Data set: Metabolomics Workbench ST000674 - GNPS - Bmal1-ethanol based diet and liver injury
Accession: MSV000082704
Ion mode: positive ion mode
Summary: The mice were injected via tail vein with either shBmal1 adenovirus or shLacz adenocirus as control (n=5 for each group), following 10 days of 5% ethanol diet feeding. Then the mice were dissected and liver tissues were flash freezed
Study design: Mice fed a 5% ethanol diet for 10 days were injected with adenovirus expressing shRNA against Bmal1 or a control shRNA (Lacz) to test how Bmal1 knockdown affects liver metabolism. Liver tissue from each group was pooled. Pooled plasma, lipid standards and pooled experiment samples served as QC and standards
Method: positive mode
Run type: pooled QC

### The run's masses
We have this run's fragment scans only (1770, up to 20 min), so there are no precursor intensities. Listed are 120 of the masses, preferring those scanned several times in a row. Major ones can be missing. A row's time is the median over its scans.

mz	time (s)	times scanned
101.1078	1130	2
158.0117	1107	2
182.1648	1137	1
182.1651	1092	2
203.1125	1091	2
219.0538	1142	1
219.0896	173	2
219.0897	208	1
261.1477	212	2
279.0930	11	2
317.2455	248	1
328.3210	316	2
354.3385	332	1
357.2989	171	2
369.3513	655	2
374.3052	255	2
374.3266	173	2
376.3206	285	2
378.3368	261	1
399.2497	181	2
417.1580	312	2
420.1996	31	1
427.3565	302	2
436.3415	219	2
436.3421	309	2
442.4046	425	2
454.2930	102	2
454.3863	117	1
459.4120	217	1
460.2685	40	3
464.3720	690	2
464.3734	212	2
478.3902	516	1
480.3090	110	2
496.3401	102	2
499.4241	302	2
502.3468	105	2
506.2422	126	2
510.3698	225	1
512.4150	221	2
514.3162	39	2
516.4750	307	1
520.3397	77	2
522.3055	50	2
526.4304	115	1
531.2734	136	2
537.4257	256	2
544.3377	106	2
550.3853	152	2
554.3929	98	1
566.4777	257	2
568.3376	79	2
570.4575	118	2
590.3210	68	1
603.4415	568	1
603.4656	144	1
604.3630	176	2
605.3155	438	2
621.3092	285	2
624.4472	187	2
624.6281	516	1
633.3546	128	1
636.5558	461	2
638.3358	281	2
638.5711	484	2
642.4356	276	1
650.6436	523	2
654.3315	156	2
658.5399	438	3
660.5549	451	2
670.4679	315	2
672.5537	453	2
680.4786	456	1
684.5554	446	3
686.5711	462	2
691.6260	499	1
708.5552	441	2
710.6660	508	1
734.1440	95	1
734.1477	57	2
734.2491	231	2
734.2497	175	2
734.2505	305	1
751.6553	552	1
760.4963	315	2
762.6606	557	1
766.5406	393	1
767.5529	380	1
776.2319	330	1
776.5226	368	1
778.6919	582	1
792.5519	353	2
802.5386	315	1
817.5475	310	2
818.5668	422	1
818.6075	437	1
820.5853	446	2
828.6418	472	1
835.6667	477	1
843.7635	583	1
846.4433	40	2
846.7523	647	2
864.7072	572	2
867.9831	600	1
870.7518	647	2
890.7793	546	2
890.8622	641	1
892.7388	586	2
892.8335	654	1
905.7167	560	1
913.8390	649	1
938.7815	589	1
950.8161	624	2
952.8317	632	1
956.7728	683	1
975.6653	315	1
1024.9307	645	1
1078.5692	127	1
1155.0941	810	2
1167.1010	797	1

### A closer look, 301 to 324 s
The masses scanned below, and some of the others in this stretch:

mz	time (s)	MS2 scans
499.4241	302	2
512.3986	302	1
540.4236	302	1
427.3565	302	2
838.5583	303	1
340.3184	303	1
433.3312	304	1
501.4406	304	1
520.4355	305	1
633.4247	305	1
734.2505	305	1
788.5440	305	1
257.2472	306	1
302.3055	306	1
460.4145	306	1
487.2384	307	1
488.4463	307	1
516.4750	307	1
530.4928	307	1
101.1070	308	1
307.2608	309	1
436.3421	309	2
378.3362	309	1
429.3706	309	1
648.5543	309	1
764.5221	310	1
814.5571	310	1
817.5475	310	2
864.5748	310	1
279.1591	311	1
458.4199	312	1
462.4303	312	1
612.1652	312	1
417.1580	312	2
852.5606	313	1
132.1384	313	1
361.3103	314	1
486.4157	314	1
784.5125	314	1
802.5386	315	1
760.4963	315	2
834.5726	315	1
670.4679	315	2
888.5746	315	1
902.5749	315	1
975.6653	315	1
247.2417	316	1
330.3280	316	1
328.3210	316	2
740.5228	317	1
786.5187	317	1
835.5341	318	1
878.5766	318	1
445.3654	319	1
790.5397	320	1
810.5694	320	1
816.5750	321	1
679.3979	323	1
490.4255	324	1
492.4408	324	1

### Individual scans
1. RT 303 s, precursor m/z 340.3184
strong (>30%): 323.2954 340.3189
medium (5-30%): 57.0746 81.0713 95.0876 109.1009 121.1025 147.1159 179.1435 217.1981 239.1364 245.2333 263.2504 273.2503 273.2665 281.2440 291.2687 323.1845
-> Tentative composition C21H42NO2+. This scan alone may not settle the call.

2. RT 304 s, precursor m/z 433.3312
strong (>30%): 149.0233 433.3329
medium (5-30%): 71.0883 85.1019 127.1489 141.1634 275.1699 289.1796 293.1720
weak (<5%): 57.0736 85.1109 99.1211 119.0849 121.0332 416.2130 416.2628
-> Tentative composition C27H45O4+. The call may need more than this one scan. Confidence 0.69.
Chance of each structure for C27H44O4 [M+H]+:
- 2-O-decyl 1-O-nonyl benzene-1,2-dicarboxylate, CCCCCCCCCCOC(=O)c1ccccc1C(=O)OCCCCCCCCC 16%
- CC(C)CCCCCCCOC(=O)c1ccccc1C(=O)OCCCCCCC(C)C 10%
- none of these 74%
Peaks:
- 433.3329 C27H45O4+ (precursor)
- 289.1796 C18H25O3+
- 149.0233 C8H5O3+
- 141.1634 C10H21+
- 127.1489 C9H19+
- 119.0849 C9H11+
- 85.1019 C6H13+

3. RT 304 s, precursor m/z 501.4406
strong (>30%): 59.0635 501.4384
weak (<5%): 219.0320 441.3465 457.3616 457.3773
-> Composition C32H57N2O2+; not identified further. Another ion of the same compound would help confirm this.

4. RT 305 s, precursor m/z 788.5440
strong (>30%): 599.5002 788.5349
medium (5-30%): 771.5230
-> Lipid: PG 36:4 (C42H75O10P, [M+NH4]+). Sum composition; the individual chains are not resolved.
Peaks:
- 771.5230 C42H76O10P+
- 599.5002 C39H67O4+

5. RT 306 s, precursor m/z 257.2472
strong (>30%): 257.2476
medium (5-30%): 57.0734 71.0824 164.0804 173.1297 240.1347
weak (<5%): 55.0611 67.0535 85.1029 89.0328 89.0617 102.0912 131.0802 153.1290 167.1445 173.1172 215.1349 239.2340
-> Likely formula C16H32O2 ([M+H]+, ion C16H33O2+).

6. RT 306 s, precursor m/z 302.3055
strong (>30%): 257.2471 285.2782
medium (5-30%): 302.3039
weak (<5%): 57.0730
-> Composition C18H40NO2+; not identified further. Confidence 1.00. Class: Fatty Acyls.
Peaks:
- 302.3039 C18H40NO2+ (precursor)
- 285.2782 C18H37O2+
- 257.2471 C16H33O2+

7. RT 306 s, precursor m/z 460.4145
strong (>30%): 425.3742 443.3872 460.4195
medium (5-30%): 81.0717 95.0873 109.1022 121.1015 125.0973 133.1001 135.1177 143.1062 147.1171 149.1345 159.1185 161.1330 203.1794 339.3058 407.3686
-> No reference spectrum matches. No confident formula. Mass differences fit NH3 to 443.3872. By mass alone: 161.1330 C12H17+, 147.1171 C11H15+, 135.1177 C10H15+, 125.0973 C8H13O+, 121.1015 C9H13+, 109.1022 C8H13+.

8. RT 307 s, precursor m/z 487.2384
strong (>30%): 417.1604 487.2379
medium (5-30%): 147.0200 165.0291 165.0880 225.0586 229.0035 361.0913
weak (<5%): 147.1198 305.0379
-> Likely formula C24H40O6P2 ([M+H]+, ion C24H41O6P2+). Confidence 0.77.
Chance of each structure for C24H40O6P2 [M+H]+:
- CC(C)(C)COP1OCC2(CO1)COP(Oc1ccc(C(C)(C)C)cc1C(C)(C)C)OC2 (in silico) 20%
- none of these 80%
Peaks:
- 487.2379 C24H41O6P2+ (precursor)
- 417.1604 C19H31O6P2+
- 229.0035 C5H11O6P2+
- 147.0200 C5H8O3P+

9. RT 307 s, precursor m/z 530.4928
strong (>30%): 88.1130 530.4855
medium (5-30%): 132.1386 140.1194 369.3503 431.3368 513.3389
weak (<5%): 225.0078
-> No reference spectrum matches. Formula candidates: C35H64NO2+ 0.81. If right, neutral C35H63NO2, [M+H]+. If C35H64NO2+: assigned ions: 369.3503 C27H45+, 132.1386 C7H18NO+, 88.1130 C5H14N+.

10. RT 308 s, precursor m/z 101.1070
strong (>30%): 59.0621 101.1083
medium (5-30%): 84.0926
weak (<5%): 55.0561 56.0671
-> Tentative composition C5H13N2+. Possibly formed in the source.

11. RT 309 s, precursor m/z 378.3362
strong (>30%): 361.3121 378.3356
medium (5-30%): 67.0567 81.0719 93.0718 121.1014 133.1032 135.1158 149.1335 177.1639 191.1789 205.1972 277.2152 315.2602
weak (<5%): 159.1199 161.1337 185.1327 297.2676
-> A weak lead: FA 22:4 ethyl ester, C24H40O2, [M+NH4]+. Confidence 0.67.
Peaks:
- 378.3356 C24H44NO2+ (precursor)
- 361.3121 C24H41O2+
- 277.2152 C18H29O2+
- 191.1789 C14H23+
- 185.1327 C14H17+
- 177.1639 C13H21+
- 161.1337 C12H17+
- 149.1335 C11H17+
- 121.1014 C9H13+

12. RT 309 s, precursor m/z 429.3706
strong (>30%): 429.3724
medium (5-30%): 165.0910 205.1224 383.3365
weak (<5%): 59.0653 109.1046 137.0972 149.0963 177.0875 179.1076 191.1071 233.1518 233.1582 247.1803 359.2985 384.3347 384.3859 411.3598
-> Composition C29H49O2+; not identified further. This scan alone may not settle the call. Confidence 0.95.
Peaks:
- 429.3724 C29H49O2+ (precursor)
- 411.3598 C29H47O+
- 205.1224 C13H17O2+
- 191.1071 C12H15O2+
- 179.1076 C11H15O2+
- 165.0910 C10H13O2+
- 149.0963 C10H13O+
- 137.0972 C9H13O+

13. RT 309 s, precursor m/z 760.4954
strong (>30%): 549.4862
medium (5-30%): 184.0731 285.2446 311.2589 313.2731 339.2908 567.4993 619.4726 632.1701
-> Tentative composition C43H71NO8P+. This scan alone may not settle the call. Confidence 0.72.
Peaks:
- 619.4726 C41H63O4+
- 567.4993 C35H67O5+
- 549.4862 C35H65O4+
- 339.2908 C21H39O3+
- 313.2731 C19H37O3+
- 311.2589 C19H35O3+
- 184.0731 C5H15NO4P+

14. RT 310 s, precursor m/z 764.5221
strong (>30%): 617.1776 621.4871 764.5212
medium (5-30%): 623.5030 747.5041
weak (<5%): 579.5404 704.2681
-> Tentative composition C43H75NO8P+. Confidence 0.89. Class: Glycerophospholipids.
Peaks:
- 764.5212 C43H75NO8P+ (precursor)
- 623.5030 C41H67O4+

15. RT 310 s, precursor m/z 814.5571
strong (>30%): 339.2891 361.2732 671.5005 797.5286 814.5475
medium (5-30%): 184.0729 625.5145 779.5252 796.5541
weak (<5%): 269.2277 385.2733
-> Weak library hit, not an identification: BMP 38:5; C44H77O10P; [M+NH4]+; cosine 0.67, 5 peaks. No confident formula. Mass differences fit NH3 to 797.5286.

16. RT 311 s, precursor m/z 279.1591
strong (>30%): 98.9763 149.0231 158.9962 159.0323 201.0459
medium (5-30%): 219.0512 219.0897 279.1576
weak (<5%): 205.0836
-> Reads as calcium adduct ion (CaC10H27N2O4+). Confidence 0.73.

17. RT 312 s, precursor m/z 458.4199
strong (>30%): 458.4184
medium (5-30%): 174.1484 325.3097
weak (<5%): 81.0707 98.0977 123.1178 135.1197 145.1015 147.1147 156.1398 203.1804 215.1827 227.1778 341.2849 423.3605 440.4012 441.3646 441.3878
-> Tentative composition C27H56NO4+. Confidence 0.79.
Peaks:
- 458.4184 C27H56NO4+ (precursor)
- 325.3097 C21H41O2+
- 203.1804 C15H23+
- 174.1484 C9H20NO2+
- 145.1015 C11H13+
- 123.1178 C9H15+
- 81.0707 C6H9+

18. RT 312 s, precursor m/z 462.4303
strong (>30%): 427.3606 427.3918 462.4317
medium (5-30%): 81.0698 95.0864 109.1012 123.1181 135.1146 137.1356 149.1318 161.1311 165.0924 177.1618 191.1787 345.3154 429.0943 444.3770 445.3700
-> Tentative composition C30H56NO2+. This scan alone may not settle the call.

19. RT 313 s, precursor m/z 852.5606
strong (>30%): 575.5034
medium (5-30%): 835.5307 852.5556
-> Likely formula C43H79O13P ([M+NH4]+, ion C43H83NO13P+). Confidence 0.97. Class: Glycerophospholipids.
Peaks:
- 852.5556 C43H83NO13P+ (precursor)
- 835.5307 C43H80O13P+
- 575.5034 C37H67O4+

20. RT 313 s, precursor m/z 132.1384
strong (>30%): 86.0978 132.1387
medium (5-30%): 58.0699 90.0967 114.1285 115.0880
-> Tentative composition C7H18NO+. The call may need more than this one scan.

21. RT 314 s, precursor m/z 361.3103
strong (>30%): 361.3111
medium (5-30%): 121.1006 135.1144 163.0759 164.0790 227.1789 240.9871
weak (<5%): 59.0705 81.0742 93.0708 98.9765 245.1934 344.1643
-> Appears at about the same time as scan 11, and the two masses fit one molecule, C24H40O2, as [M+NH4]+ there and [M+H]+ here. That would make the ion C24H41O2+.

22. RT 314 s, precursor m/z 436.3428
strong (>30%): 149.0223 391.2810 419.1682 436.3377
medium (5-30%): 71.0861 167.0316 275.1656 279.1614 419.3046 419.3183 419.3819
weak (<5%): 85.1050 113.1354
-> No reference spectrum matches. No confident formula. Mass differences fit NH3 to 419.3183. By mass alone: 71.0861 C5H11+.

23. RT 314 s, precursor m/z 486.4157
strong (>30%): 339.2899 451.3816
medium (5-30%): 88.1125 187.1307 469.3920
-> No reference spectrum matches. Formula candidates: C28H56NO5+ 0.86. If C28H56NO5+: assigned product ions: 469.3920 C28H53O5+, 451.3816 C28H51O4+, 339.2899 C21H39O3+.

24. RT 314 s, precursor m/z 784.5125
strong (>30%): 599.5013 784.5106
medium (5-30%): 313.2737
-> Composition C42H75NO10P+; not identified further. Confidence 1.00. Class: Glycerophospholipids.
Peaks:
- 784.5106 C42H75NO10P+ (precursor)
- 599.5013 C39H67O4+
- 313.2737 C19H37O3+

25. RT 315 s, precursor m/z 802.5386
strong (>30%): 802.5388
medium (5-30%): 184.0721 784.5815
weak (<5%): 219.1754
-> Fragments are those of a phosphatidylcholine. Mass fits PC 38:8, C46H76NO8P, as [M+H]+. Only the total of carbons and double bonds is known.
Peaks:
- 802.5388 C46H77NO8P+ (precursor)
- 219.1754 C15H23O+

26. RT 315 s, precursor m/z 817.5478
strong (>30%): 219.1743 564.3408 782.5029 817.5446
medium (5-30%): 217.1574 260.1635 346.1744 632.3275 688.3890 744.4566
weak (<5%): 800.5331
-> Likely formula C48H69N3O7 ([M+NH4]+, ion C48H73N4O7+). Confidence 0.74. Class: Benzene and substituted derivatives.
Chance of each structure for C48H69N3O7 [M+NH4]+:
- CC(C)(C)c1cc(Cn2c(=O)n(Cc3cc(C(C)(C)C)c(O)c(C(C)(C)C)c3)c(=O)n(C(O)c3cc(C(C)(C)C)c(O)c(C(C)(C)C)c3)c2=O)cc(C(C)(C)C)c1O (in silico) 12%
- CC(C)(C)c1cc(Cn2c(=O)n(Cc3cc(C(C)(C)C)c(O)c(C(C)(C)C)c3)c(=O)n(Cc3cc(C(C)(C)C)c(O)c(C(C)(C)CO)c3)c2=O)cc(C(C)(C)C)c1O (in silico) 4%
- none of these 84%
Peaks:
- 817.5446 C48H73N4O7+ (precursor)
- 744.4566 C44H62N3O7+
- 564.3408 C33H46N3O5+
- 219.1743 C15H23O+
- 217.1574 C13H19N3+•

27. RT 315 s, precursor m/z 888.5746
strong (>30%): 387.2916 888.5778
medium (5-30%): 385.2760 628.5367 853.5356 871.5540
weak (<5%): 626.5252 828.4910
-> Likely formula C50H79O10P ([M+NH4]+, ion C50H83NO10P+). Confidence 0.90. Class: Glycerophospholipids.
Peaks:
- 888.5778 C50H83NO10P+ (precursor)
- 871.5540 C50H80O10P+
- 853.5356 C50H78O9P+
- 626.5252 C37H73NO4P+
- 387.2916 C25H39O3+
- 385.2760 C25H37O3+

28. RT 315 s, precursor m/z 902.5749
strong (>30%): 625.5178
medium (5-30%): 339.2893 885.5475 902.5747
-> Likely formula C47H81O13P ([M+NH4]+, ion C47H85NO13P+). Confidence 1.00. Class: Glycerophospholipids.
Peaks:
- 902.5747 C47H85NO13P+ (precursor)
- 885.5475 C47H82O13P+
- 339.2893 C21H39O3+

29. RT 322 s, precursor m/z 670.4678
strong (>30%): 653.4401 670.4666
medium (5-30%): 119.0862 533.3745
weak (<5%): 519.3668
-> Likely formula C40H60O7 ([M+NH4]+, ion C40H64NO7+). Confidence 0.79.
Peaks:
- 670.4666 C40H64NO7+ (precursor)
- 653.4401 C40H61O7+
- 519.3668 C31H51O6+
- 119.0862 C9H11+

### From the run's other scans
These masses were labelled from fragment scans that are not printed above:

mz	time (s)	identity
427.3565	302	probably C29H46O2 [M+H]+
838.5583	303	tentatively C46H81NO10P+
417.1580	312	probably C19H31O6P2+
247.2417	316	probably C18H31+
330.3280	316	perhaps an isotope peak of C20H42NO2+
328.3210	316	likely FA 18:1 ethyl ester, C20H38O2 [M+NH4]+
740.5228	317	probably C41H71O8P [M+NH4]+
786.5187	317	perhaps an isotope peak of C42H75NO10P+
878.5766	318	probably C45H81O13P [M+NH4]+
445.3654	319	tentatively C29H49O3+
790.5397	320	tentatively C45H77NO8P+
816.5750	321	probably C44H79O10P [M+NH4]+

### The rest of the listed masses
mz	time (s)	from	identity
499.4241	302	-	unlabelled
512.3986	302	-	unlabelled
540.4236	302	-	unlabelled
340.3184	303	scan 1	tentatively C21H42NO2+
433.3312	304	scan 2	tentatively C27H45O4+
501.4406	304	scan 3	probably C32H57N2O2+
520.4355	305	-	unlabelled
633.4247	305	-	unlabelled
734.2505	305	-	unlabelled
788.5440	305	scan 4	PG 36:4 or its isomer BMP, C42H75O10P [M+NH4]+
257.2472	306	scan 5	probably C16H32O2 [M+H]+
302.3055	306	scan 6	C18H40NO2+
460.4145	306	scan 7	unlabelled
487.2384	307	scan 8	probably C24H40O6P2 [M+H]+
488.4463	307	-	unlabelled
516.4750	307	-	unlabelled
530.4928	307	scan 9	unlabelled
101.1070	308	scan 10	tentatively C5H13N2+
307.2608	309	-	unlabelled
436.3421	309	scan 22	unlabelled
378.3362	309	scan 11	tentatively FA 22:4 ethyl ester, C24H40O2 [M+NH4]+
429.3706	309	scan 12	probably C29H49O2+
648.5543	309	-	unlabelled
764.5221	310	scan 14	tentatively C43H75NO8P+
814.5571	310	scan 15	unlabelled
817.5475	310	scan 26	probably C48H69N3O7 [M+NH4]+
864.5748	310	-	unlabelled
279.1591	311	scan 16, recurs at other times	probably a calcium adduct ion (perhaps background, or a peak's tail)
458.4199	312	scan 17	tentatively C27H56NO4+
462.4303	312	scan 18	tentatively C30H56NO2+
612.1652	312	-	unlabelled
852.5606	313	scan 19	probably C43H79O13P [M+NH4]+
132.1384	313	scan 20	tentatively C7H18NO+
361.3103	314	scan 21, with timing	probably [M+H]+ of the molecule that gives 378.3362 (tentatively FA 22:4 ethyl ester)
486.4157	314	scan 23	unlabelled
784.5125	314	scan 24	C42H75NO10P+
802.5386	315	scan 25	PC 38:8, C46H76NO8P [M+H]+
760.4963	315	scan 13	tentatively C43H71NO8P+
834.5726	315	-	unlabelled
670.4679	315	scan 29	probably C40H60O7 [M+NH4]+
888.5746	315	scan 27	probably C50H79O10P [M+NH4]+
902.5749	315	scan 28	probably C47H81O13P [M+NH4]+
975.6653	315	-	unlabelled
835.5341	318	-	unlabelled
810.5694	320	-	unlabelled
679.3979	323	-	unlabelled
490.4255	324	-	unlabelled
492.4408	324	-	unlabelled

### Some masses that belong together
- At 309 s, 2 masses probably come from one molecule, tentatively FA 22:4 ethyl ester (C24H40O2): 378.3362 [M+NH4]+ and 361.3103 [M+H]+.